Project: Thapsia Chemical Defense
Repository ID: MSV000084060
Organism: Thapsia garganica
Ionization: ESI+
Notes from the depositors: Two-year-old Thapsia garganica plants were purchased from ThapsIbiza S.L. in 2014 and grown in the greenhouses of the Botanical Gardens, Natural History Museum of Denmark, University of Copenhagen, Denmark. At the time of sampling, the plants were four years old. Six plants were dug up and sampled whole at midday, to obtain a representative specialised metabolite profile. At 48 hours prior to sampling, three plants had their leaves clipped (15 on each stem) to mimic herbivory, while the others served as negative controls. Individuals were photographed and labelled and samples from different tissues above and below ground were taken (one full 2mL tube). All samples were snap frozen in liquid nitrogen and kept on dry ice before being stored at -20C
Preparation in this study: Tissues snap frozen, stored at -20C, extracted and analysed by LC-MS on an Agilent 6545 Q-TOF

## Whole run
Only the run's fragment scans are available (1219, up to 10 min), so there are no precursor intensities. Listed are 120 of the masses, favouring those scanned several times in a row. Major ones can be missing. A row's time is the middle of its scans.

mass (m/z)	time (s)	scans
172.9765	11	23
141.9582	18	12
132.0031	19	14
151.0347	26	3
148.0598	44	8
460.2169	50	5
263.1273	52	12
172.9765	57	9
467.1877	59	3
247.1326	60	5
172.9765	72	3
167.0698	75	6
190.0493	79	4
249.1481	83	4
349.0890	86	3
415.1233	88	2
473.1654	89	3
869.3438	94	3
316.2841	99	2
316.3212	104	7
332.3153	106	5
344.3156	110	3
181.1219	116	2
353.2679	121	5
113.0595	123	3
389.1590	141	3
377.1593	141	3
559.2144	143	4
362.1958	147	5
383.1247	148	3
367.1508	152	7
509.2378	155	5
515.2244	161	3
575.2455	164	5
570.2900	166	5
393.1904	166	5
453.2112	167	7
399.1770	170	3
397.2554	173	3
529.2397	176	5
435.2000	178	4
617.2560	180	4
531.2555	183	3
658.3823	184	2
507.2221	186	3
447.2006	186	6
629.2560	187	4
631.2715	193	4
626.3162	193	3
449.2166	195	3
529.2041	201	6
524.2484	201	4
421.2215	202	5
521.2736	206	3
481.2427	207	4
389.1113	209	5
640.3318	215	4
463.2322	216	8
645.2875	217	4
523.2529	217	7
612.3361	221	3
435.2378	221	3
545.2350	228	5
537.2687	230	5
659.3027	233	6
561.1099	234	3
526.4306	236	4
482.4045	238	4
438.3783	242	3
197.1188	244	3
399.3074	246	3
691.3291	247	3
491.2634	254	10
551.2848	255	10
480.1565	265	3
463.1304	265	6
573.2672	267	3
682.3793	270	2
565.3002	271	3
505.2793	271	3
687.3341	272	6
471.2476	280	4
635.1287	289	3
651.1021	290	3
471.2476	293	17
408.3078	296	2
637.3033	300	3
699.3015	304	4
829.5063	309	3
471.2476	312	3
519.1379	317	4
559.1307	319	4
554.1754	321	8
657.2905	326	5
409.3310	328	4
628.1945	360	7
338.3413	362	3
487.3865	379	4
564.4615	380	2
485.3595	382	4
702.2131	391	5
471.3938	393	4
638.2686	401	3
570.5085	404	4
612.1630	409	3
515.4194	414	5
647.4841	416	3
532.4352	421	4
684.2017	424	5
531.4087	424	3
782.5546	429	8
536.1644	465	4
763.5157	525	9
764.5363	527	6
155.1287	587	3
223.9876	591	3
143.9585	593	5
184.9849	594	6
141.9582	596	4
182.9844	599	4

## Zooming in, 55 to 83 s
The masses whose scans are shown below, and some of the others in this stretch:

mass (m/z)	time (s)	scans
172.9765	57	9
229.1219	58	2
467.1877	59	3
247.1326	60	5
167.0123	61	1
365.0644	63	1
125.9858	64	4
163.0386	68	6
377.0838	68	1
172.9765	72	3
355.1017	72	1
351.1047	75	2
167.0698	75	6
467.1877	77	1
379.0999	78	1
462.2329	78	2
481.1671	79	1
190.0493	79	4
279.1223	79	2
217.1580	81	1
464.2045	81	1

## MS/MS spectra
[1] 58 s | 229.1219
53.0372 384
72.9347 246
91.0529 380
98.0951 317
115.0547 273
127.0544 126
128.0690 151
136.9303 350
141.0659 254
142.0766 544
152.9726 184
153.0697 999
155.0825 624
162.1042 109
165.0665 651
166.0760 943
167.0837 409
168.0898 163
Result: Ion formula C15H17O2+; adduct and structure open. Some main peaks are unassigned, so the spectrum may be mixed.

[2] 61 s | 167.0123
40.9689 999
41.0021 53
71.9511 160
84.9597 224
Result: Likely inorganic or metal-containing ion. (p = 0.80)

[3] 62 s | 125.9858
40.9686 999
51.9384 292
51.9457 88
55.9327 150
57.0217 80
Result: Likely inorganic or metal-containing ion. A better scan would help confirm this. (p = 0.68)

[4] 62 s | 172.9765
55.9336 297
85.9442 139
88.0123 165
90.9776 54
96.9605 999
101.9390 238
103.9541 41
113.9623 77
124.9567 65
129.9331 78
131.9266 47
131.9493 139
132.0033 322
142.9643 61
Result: Likely inorganic or metal-containing ion. (p = 0.80)

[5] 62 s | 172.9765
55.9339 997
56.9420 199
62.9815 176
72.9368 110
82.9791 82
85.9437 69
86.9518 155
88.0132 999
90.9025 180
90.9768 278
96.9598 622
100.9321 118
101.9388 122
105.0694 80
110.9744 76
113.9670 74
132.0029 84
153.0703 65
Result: Likely inorganic or metal-containing ion. (p = 0.80)

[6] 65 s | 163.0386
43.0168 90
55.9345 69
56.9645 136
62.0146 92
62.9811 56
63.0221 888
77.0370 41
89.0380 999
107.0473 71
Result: C9H7O3+; most likely C9H6O3 as [M+H]+. No structure assigned. (p = 0.97).
Fragment ions: 43.0168 = C2H3O+; 63.0221 = C5H3+; 89.0380 = C7H5+

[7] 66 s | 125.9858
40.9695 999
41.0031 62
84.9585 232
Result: Likely inorganic or metal-containing ion. A better scan would help confirm this. (p = 0.74)

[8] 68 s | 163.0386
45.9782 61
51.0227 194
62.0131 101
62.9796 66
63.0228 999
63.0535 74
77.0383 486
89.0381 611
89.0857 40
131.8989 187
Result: C9H7O3+; most likely C9H6O3 as [M+H]+. No structure assigned. (p = 0.98).
Fragment ions: 51.0227 = C4H3+; 63.0228 = C5H3+; 77.0383 = C6H5+; 89.0381 = C7H5+

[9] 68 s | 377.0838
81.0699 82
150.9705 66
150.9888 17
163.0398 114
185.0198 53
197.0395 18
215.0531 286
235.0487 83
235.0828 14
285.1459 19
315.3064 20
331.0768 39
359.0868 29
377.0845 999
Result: Tentatively Chlorogenic Acid, O=C(C=Cc1ccc(O)c(O)c1)OC1CC(O)(C(=O)O)CC(O)C1O or a related isomer (C16H18O9, [M+Na]+). (p = 0.65).
Chance of each structure for C16H18O9 [M+Na]+: Chlorogenic Acid, O=C(C=Cc1ccc(O)c(O)c1)OC1CC(O)(C(=O)O)CC(O)C1O 0.15; O=C(C=Cc1ccc(O)c(O)c1)OC1CC(O)CC(O)(C(=O)O)C1O 0.05; O=C(C=Cc1ccc(O)c(O)c1)OC1CC(O)C(C(=O)O)C(O)C1O 0.04; O=C(C=Cc1ccc(O)c(O)c1)OC1CC(O)C(O)C(C(=O)O)C1O 0.03; O=C(C=Cc1ccc(O)c(O)c1)OC1CC(O)C(O)CC1(O)C(=O)O 0.03; something else 0.70
Fragment ions: 81.0699 = C6H9+; 185.0198 = C9H6NaO3+; 331.0768 = C15H16NaO7+; 377.0845 = C16H18NaO9+ precursor

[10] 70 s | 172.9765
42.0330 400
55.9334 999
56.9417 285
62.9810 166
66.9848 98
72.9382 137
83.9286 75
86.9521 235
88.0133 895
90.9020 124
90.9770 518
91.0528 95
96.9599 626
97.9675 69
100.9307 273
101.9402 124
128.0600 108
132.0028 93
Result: Likely inorganic or metal-containing ion. (p = 0.80)

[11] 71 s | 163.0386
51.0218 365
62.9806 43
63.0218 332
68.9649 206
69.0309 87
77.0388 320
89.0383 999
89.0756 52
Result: Ion formula C9H7O3+; adduct and structure open. (p = 1.00).
Fragment ions: 51.0218 = C4H3+; 63.0218 = C5H3+; 77.0388 = C6H5+; 89.0383 = C7H5+

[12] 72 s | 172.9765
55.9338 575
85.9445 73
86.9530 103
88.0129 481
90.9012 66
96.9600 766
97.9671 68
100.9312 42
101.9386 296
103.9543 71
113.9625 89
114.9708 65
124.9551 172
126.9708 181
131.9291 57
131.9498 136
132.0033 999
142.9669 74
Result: Likely inorganic or metal-containing ion. (p = 0.80)

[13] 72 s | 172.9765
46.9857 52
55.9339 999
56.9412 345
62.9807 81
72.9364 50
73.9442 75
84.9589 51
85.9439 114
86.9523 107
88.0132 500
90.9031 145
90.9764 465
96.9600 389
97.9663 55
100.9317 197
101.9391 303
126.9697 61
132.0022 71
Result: Likely inorganic or metal-containing ion. (p = 0.80)

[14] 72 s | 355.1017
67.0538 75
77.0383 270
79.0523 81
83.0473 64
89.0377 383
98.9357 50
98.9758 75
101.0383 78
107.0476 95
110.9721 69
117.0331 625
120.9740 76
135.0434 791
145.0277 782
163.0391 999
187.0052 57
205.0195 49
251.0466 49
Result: Comes out with scan 9, and together they fit one molecule, C16H18O9, as [M+Na]+ there and [M+H]+ here. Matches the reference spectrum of Chlorogenic Acid. Formula C16H18O9, ion [M+H]+, structure O=C(C=Cc1ccc(O)c(O)c1)OC1CC(O)(C(=O)O)CC(O)C1O. Alternative with the same formula: Cryptochlorogenic acid (O=C(C=Cc1ccc(O)c(O)c1)OC1C(O)CC(O)(C(=O)O)CC1O). Class: Organooxygen compounds.
Fragment ions: 67.0538 = C5H7+; 77.0383 = C6H5+; 89.0377 = C7H5+; 117.0331 = C8H5O+; 135.0434 = C8H7O2+; 145.0277 = C9H5O2+; 163.0391 = C9H7O3+

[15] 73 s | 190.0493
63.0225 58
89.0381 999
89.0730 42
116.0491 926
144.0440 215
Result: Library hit: Kynurenic acid; C10H7NO3; [M+H]+; O=C(O)c1cc(O)c2ccccc2n1. Class: Organoheterocyclic compounds > Quinolines and derivatives.
Fragment ions: 63.0225 = C5H3+; 89.0381 = C7H5+; 116.0491 = C8H6N+; 144.0440 = C9H6NO+

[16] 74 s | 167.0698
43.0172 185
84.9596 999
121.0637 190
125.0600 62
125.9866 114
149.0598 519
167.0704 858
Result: Ion formula C9H11O3+; adduct and structure open.

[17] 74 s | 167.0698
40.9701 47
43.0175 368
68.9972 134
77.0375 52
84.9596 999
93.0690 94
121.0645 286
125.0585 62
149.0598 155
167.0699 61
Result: C9H11O3+; most likely C9H10O3 as [M+H]+. No structure assigned. Some main peaks are unassigned, so the spectrum may be mixed.

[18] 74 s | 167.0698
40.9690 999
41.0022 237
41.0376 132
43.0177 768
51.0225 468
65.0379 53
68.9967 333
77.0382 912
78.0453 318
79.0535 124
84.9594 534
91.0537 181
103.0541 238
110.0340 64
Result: C9H11O3+; most likely C9H10O3 as [M+H]+. No structure assigned. (p = 0.95).
Fragment ions: 41.0022 = C2HO+; 41.0376 = C3H5+; 43.0177 = C2H3O+; 51.0225 = C4H3+; 65.0379 = C5H5+; 68.9967 = C3HO2+; 77.0382 = C6H5+; 78.0453 = C6H6+•; 79.0535 = C6H7+; 91.0537 = C7H7+; 103.0541 = C8H7+

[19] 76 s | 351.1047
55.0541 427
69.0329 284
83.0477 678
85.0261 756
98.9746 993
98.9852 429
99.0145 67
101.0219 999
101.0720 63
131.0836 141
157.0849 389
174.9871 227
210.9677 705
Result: Tentative composition C15H20NaO8+. (p = 0.64).
Fragment ions: 55.0541 = C4H7+; 69.0329 = C4H5O+; 83.0477 = C3H8NaO+; 85.0261 = C2H6NaO2+; 101.0219 = C4H5O3+; 157.0849 = C8H13O3+; 174.9871 = C5H3O7+

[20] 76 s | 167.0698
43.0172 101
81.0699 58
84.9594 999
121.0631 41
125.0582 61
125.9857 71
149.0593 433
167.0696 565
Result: Ion formula C9H11O3+; adduct and structure open.

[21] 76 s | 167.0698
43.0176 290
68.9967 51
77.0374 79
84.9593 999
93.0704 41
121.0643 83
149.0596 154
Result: C9H11O3+; most likely C9H10O3 as [M+H]+. No structure assigned. Some main peaks are unassigned, so the spectrum may be mixed.

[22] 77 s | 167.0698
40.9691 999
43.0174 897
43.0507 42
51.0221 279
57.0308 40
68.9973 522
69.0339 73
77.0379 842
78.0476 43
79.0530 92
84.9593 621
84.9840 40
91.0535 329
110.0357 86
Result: C9H11O3+; most likely C9H10O3 as [M+H]+. No structure assigned. (p = 0.95).
Fragment ions: 43.0174 = C2H3O+; 51.0221 = C4H3+; 68.9973 = C3HO2+; 69.0339 = C4H5O+; 77.0379 = C6H5+; 79.0530 = C6H7+; 91.0535 = C7H7+

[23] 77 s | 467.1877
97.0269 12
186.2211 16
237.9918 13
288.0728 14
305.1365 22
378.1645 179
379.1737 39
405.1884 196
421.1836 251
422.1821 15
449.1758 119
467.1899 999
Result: C21H32NaO10+; most likely C21H32O10 as [M+Na]+. No structure assigned. (p = 0.93).
Fragment ions: 405.1884 = C20H30NaO7+; 421.1836 = C20H30NaO8+; 449.1758 = C21H30NaO9+; 467.1899 = C21H32NaO10+ precursor

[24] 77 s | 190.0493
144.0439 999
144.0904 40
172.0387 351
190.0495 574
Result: [M+H]+ of C10H7NO3, probably Kynurenic acid, O=C(O)c1cc(=O)c2ccccc2[nH]1. (p = 0.78).
Chance of each structure for C10H7NO3 [M+H]+: Kynurenic acid, O=C(O)c1cc(=O)c2ccccc2[nH]1 0.78; 8-hydroxy-2-quinolinecarboxylic acid, O=C(O)c1ccc2cccc(O)c2n1 0.04; something else 0.18
Fragment ions: 144.0439 = C9H6NO+; 172.0387 = C10H6NO2+; 190.0495 = C10H8NO3+ precursor

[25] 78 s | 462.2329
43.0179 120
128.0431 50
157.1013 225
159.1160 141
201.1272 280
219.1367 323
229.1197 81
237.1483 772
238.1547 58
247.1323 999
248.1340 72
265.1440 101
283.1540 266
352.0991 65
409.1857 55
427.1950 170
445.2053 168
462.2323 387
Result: Appears at about the same time as scan 23, and the two masses fit one molecule, C21H32O10, as [M+Na]+ there and [M+NH4]+ here. The ion is then C21H36NO10+.
Fragment ions: 43.0179 = C2H3O+; 157.1013 = C12H13+; 159.1160 = C12H15+; 201.1272 = C14H17O+; 219.1367 = C14H19O2+; 237.1483 = C14H21O3+; 247.1323 = C15H19O3+; 265.1440 = C15H21O4+; 283.1540 = C15H23O5+; 409.1857 = C21H29O8+; 427.1950 = C21H31O9+; 445.2053 = C21H33O10+; 462.2323 = C21H36NO10+ precursor

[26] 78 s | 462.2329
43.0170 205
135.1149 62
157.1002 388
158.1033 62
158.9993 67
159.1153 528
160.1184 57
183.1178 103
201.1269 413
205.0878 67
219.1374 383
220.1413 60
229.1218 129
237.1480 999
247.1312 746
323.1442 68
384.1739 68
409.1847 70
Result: Appears at about the same time as scan 23, and the two masses fit one molecule, C21H32O10, as [M+Na]+ there and [M+NH4]+ here. That would make the ion C21H36NO10+.
Fragment ions: 43.0170 = C2H3O+; 157.1002 = C12H13+; 159.1153 = C12H15+; 201.1269 = C14H17O+; 219.1374 = C14H19O2+; 229.1218 = C15H17O2+; 237.1480 = C14H21O3+; 247.1312 = C15H19O3+; 409.1847 = C21H29O8+

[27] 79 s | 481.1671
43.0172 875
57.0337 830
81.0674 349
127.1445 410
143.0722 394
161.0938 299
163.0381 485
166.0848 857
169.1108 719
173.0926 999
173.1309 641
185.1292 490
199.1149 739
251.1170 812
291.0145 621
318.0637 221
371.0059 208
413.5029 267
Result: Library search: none. Formula: undetermined. Small ions: 57.0337 C3H5O+, 43.0172 C2H3O+.

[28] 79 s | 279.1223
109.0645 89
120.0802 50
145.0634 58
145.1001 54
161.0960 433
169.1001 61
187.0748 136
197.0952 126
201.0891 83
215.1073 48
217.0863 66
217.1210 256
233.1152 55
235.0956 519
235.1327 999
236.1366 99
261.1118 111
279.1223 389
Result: C15H19O5+; most likely C15H18O5 as [M+H]+. No structure assigned. (p = 0.94).
Fragment ions: 109.0645 = C7H9O+; 145.0634 = C10H9O+; 145.1001 = C11H13+; 161.0960 = C11H13O+; 169.1001 = C13H13+; 187.0748 = C12H11O2+; 197.0952 = C14H13O+; 201.0891 = C13H13O2+; 215.1073 = C14H15O2+; 217.0863 = C13H13O3+; 217.1210 = C14H17O2+; 233.1152 = C14H17O3+; 235.0956 = C13H15O4+; 235.1327 = C14H19O3+; 261.1118 = C15H17O4+; 279.1223 = C15H19O5+ precursor

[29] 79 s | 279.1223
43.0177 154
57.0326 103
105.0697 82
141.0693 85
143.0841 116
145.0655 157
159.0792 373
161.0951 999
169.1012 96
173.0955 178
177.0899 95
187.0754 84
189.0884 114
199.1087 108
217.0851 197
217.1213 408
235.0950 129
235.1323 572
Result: C15H19O5+; most likely C15H18O5 as [M+H]+. No structure assigned. (p = 0.90).
Fragment ions: 43.0177 = C2H3O+; 57.0326 = C3H5O+; 105.0697 = C8H9+; 141.0693 = C11H9+; 143.0841 = C11H11+; 145.0655 = C10H9O+; 159.0792 = C11H11O+; 161.0951 = C11H13O+; 169.1012 = C13H13+; 173.0955 = C12H13O+; 177.0899 = C11H13O2+; 187.0754 = C12H11O2+; 217.0851 = C13H13O3+; 217.1213 = C14H17O2+; 235.0950 = C13H15O4+; 235.1323 = C14H19O3+

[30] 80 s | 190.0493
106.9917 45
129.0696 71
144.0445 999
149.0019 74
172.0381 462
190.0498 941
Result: C10H8NO3+; most likely C10H7NO3 as [M+H]+. No structure assigned. A better scan would help confirm this. (p = 0.88).
Chance of each structure for C10H7NO3 [M+H]+: Kynurenic acid, O=C(O)c1cc(=O)c2ccccc2[nH]1 0.12; something else 0.88
Fragment ions: 144.0445 = C9H6NO+; 172.0381 = C10H6NO2+; 190.0498 = C10H8NO3+ precursor

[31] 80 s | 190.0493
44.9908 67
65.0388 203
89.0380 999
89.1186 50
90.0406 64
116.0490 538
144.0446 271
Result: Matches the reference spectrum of Kynurenic acid. Formula C10H7NO3, ion [M+H]+, structure O=C(O)c1cc(O)c2ccccc2n1. (Quinolines and derivatives).
Fragment ions: 65.0388 = C5H5+; 89.0380 = C7H5+; 116.0490 = C8H6N+; 144.0446 = C9H6NO+

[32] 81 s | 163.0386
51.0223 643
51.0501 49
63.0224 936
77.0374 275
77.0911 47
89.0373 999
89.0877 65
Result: Ion formula C9H7O3+; adduct and structure open. (p = 1.00).
Fragment ions: 51.0223 = C4H3+; 63.0224 = C5H3+; 77.0374 = C6H5+; 89.0373 = C7H5+

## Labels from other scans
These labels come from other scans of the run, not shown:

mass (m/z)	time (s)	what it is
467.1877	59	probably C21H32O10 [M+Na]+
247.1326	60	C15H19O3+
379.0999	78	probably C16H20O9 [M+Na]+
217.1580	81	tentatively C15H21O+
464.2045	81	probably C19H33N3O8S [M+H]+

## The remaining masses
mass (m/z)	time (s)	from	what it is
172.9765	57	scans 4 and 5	probably an inorganic or metal-containing ion
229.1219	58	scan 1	probably C15H17O2+ (the spectrum may be mixed)
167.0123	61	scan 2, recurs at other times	probably an inorganic or metal-containing ion (perhaps background, or a peak's tail)
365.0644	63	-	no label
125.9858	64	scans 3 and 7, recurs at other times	probably an inorganic or metal-containing ion (perhaps background, or a peak's tail)
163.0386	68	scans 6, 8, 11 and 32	probably C9H6O3 [M+H]+
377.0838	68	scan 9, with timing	probably [M+Na]+ of the molecule that gives 355.1017 (putatively Chlorogenic Acid or an isomer)
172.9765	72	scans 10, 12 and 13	probably an inorganic or metal-containing ion
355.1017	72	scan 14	putatively Chlorogenic Acid or an isomer, C16H18O9 [M+H]+
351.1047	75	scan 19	tentatively C15H20NaO8+
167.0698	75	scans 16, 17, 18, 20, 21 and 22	probably C9H10O3 [M+H]+ (the spectrum may be mixed)
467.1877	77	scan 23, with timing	probably [M+Na]+ of the molecule that gives 462.2329 (C21H32O10)
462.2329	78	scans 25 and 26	probably C21H32O10 [M+NH4]+
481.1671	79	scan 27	no label
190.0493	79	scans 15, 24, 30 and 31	putatively Kynurenic acid, C10H7NO3 [M+H]+
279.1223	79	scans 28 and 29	probably C15H18O5 [M+H]+

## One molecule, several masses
- At 72 s, 2 masses probably come from one molecule, putatively Chlorogenic Acid or an isomer (C16H18O9): 355.1017 [M+H]+ and 377.0838 [M+Na]+.
- At 78 s, 2 masses probably come from one molecule, C21H32O10: 462.2329 [M+NH4]+ and 467.1877 [M+Na]+.